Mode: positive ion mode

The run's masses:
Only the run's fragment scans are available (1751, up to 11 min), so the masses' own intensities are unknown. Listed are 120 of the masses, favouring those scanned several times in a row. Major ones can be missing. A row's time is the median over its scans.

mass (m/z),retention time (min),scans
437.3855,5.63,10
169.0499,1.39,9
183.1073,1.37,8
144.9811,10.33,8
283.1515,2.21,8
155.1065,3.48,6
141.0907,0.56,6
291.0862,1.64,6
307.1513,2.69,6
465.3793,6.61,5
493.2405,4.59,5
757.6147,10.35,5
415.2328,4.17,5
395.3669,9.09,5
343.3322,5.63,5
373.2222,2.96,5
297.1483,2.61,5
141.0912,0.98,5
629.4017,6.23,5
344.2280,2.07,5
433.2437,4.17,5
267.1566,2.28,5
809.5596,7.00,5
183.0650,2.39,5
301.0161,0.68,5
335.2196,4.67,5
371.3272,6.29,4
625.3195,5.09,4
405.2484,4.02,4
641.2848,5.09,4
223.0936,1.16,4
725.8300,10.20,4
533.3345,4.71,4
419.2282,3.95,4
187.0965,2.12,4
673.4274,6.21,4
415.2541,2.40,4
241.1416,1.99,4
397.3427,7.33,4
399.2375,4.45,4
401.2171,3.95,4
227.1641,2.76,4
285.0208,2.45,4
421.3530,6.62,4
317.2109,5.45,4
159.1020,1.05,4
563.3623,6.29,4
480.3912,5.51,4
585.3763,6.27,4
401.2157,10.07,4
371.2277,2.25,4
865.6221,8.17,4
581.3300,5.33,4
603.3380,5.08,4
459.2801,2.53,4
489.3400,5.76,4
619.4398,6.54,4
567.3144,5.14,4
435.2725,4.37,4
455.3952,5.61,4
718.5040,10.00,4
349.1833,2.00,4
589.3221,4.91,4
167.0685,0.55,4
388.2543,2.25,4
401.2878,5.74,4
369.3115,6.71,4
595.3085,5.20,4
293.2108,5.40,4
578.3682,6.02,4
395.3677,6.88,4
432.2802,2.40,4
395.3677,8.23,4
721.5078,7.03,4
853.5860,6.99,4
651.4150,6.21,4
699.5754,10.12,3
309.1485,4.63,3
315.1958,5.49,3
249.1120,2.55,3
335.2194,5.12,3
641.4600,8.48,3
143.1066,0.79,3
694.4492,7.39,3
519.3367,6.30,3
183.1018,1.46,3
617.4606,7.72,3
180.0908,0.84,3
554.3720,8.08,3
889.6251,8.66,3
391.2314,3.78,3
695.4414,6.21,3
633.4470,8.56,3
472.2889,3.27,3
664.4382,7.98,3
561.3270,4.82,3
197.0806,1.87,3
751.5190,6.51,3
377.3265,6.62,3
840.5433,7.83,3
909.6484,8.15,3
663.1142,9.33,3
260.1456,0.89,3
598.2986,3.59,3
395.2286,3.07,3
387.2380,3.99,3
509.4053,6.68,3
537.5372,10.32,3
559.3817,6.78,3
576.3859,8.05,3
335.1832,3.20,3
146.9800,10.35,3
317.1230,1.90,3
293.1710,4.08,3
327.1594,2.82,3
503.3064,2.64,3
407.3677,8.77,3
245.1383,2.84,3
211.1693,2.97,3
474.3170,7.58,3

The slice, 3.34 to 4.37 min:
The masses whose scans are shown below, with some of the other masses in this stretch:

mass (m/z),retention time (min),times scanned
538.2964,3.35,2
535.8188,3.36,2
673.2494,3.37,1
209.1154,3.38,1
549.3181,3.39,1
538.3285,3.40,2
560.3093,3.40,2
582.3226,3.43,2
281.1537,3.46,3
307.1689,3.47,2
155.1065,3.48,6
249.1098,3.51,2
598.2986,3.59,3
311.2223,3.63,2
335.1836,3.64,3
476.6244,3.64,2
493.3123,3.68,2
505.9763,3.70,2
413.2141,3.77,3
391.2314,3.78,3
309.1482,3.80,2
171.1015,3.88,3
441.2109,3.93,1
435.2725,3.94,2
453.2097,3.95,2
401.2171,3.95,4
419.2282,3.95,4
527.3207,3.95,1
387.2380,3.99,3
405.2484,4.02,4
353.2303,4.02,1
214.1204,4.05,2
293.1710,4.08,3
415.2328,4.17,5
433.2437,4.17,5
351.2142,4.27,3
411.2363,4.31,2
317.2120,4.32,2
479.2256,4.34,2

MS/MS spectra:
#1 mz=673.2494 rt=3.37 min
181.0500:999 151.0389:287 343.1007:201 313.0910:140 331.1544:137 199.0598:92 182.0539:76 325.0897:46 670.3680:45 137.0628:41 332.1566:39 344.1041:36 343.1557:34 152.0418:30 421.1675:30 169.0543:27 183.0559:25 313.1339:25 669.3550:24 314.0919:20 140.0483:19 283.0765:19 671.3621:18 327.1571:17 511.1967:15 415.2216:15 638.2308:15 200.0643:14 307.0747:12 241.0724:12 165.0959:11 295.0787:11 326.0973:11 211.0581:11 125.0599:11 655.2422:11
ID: Ion C34H41O14+, likely [M+H]+ of C34H40O14; structure open. Confidence 0.85. Class: Tannins.
Peak formulas, by exact mass: m/z 151.0389 C8H7O3+; m/z 181.0500 C9H9O4+; m/z 199.0598 C9H11O5+; m/z 313.0910 C14H17O8+; m/z 331.1544 C19H23O5+; m/z 343.1007 C15H19O9+

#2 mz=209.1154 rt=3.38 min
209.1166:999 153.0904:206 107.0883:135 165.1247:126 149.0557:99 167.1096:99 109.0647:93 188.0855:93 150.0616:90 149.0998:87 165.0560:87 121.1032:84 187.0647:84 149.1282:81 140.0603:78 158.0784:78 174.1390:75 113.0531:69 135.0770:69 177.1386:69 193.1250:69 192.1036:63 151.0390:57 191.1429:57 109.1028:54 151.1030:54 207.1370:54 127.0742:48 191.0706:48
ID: Precursor loses CO2 to 165.1247. Low-mass fragments fit 109.0647 C7H9O+.

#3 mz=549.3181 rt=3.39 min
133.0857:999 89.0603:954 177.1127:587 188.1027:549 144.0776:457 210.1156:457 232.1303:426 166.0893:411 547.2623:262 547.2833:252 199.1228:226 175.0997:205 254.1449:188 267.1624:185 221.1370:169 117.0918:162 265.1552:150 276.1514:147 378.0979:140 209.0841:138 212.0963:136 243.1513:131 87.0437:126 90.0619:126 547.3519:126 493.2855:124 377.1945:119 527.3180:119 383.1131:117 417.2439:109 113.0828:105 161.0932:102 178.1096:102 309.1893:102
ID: Low-mass fragments fit 133.0857 C6H13O3+, 89.0603 C4H9O2+, 87.0437 C4H7O2+.

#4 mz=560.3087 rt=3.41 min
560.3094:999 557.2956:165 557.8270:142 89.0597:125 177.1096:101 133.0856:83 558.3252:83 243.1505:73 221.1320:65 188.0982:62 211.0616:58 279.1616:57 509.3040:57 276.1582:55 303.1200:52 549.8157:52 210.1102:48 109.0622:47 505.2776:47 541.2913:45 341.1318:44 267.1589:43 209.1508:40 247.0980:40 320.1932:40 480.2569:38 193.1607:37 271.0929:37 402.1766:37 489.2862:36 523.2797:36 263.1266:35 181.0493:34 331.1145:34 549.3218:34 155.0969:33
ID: Low-mass fragments fit 133.0856 C6H13O3+, 89.0597 C4H9O2+.

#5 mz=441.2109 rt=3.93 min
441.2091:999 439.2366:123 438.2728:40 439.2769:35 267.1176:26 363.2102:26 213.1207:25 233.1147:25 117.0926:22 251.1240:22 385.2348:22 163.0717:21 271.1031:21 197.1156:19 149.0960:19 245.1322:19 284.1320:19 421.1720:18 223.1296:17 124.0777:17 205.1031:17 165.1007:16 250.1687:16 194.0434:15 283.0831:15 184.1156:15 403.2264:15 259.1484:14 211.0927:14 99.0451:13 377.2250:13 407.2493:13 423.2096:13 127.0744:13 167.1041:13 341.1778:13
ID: Tentative composition C20H34NaO9+. Another ion of the same compound would help confirm this.

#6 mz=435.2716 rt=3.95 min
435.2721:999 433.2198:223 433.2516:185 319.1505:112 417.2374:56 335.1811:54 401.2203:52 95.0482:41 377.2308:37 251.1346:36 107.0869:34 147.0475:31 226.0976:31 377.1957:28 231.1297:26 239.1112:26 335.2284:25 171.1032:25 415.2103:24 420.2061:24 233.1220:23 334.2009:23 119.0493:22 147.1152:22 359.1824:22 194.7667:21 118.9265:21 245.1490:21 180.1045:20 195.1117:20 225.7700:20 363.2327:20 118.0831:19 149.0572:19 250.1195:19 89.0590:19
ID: Tentative composition C25H39O6+. This scan alone may not settle the call.

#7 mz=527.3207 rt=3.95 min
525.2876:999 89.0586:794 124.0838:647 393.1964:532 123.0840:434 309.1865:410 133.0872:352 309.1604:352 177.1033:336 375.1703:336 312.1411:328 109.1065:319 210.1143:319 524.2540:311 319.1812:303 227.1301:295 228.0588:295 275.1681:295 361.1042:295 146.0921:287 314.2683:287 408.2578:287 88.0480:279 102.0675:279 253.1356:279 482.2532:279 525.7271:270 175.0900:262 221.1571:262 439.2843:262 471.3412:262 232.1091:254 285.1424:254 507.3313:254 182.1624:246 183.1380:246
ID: Composition C28H47O9+; not identified further. This scan alone may not settle the call. Much of the strong signal is not assigned to this ion.

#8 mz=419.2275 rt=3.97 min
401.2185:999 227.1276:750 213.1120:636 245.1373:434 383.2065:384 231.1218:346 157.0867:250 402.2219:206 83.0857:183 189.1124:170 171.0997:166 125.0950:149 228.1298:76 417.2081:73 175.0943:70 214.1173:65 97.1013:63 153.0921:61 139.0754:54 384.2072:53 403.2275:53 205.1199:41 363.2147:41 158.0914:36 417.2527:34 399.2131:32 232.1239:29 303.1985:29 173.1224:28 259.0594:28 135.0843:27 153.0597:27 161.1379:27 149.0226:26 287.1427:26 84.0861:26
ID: Composition C20H35O9+; not identified further. Confidence 0.91.
Peak formulas, by exact mass: m/z 83.0857 C6H11+; m/z 97.1013 C7H13+; m/z 125.0950 C8H13O+; m/z 139.0754 C8H11O2+; m/z 189.1124 C9H17O4+; m/z 213.1120 C11H17O4+; m/z 227.1276 C12H19O4+ loss of C8H16O5; m/z 231.1218 C11H19O5+ loss of C9H16O4; m/z 245.1373 C12H21O5+ loss of C8H14O4; m/z 383.2065 C20H31O7+ loss of 2 H2O

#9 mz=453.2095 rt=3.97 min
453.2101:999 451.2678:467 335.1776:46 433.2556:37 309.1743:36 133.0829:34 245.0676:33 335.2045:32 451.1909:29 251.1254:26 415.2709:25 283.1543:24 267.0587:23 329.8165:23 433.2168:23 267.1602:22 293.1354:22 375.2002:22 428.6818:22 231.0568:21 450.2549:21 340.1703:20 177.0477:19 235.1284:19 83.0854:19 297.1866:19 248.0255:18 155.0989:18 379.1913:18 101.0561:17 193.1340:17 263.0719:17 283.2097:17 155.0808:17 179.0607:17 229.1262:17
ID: Tentative composition C21H34NaO9+. Another ion of the same compound would help confirm this.

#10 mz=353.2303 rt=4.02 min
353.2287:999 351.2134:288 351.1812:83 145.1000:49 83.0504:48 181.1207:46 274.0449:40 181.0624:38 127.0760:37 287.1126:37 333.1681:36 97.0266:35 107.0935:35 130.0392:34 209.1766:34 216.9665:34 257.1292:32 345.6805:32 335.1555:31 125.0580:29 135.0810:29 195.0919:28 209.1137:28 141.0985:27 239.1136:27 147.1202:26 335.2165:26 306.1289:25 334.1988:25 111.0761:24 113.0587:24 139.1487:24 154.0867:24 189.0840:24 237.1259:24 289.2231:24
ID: Low-mass fragments fit 130.0392 C7H4N3+.

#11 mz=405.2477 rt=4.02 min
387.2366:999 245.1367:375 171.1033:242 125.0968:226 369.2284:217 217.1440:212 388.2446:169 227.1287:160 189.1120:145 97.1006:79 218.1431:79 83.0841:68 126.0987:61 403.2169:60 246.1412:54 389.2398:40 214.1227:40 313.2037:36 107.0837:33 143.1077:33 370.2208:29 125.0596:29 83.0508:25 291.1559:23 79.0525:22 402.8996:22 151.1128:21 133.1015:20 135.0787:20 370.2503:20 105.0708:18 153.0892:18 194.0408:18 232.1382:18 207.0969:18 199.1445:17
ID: Tentative composition C20H37O8+. This scan alone may not settle the call. Confidence 0.79.
Peak formulas, by exact mass: m/z 97.1006 C7H13+; m/z 125.0968 C8H13O+; m/z 189.1120 C9H17O4+; m/z 217.1440 C11H21O4+ loss of C9H16O4; m/z 387.2366 C20H35O7+ loss of H2O

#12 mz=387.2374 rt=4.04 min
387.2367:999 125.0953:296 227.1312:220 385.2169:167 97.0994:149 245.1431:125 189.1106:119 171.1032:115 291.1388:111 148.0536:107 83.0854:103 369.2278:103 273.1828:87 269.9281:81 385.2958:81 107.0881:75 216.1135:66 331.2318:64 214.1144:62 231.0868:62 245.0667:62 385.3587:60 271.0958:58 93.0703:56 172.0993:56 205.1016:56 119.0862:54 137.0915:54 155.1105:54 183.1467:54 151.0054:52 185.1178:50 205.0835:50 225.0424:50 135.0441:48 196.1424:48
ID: Tentative composition C20H35O7+.

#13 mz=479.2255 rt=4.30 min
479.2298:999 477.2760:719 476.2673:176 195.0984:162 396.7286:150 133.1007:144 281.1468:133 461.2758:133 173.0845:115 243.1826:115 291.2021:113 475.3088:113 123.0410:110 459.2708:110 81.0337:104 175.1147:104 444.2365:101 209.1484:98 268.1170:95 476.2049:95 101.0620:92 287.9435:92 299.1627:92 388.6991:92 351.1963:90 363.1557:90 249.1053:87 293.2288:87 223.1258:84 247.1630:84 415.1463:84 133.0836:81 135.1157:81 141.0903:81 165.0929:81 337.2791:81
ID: Precursor loses C6H12O6 to 299.1627. Low-mass fragments fit 133.1007 C10H13+, 81.0337 C5H5O+.

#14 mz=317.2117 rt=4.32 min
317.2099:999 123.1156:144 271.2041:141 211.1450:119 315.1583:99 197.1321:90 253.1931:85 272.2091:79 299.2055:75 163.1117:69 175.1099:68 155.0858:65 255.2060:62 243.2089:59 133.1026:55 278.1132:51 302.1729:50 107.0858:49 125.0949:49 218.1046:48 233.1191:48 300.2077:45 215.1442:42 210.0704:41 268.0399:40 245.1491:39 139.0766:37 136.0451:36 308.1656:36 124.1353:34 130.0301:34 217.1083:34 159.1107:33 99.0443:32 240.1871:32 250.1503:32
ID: Ion C20H29O3+, likely [M+H]+ of C20H28O3; structure open.

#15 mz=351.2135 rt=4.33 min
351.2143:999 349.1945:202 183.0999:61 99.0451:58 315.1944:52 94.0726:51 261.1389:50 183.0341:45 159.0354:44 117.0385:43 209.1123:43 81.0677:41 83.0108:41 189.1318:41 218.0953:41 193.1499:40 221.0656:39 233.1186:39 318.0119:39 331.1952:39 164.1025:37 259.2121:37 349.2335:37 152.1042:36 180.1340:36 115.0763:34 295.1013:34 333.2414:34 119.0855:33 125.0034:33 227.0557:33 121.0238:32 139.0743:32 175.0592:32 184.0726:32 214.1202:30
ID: Tentative composition C18H32NaO5+. This scan alone may not settle the call.

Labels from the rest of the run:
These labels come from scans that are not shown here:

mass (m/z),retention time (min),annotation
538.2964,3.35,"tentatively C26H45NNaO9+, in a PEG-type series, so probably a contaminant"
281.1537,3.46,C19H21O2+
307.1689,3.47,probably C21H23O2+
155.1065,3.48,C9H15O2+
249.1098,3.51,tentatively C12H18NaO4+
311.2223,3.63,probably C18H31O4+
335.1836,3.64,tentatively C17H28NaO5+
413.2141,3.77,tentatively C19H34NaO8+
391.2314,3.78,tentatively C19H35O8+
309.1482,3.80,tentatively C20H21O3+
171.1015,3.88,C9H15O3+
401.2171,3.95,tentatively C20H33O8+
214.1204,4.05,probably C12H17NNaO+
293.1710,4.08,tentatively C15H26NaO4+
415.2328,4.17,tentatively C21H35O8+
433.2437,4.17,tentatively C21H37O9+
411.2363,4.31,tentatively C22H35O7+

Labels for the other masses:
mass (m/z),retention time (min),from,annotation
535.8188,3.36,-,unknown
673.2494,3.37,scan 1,probably C34H40O14 [M+H]+
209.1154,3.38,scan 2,unknown
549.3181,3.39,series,"likely a PEG-type polymer or detergent, one of a series 44.026 Da apart in neutral mass"
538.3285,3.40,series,"likely a PEG-type polymer or detergent, one of a series 44.026 Da apart in neutral mass"
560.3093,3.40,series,"likely a PEG-type polymer or detergent, one of a series 44.026 Da apart in neutral mass"
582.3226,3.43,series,"likely a PEG-type polymer or detergent, one of a series 44.026 Da apart in neutral mass"
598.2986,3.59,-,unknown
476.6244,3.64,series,"likely a PEG-type polymer or detergent, one of a series 44.026 Da apart in neutral mass"
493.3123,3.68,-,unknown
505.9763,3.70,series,"likely a PEG-type polymer or detergent, one of a series 44.026 Da apart in neutral mass"
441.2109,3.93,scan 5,tentatively C20H34NaO9+
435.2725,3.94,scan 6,tentatively C25H39O6+
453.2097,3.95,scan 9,tentatively C21H34NaO9+
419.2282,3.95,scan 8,C20H35O9+
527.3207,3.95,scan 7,probably C28H47O9+ (the spectrum may be mixed)
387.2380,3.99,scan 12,tentatively C20H35O7+
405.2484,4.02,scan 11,tentatively C20H37O8+
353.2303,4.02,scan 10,unknown
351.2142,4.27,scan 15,tentatively C18H32NaO5+
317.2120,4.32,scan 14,probably C20H28O3 [M+H]+
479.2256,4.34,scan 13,unknown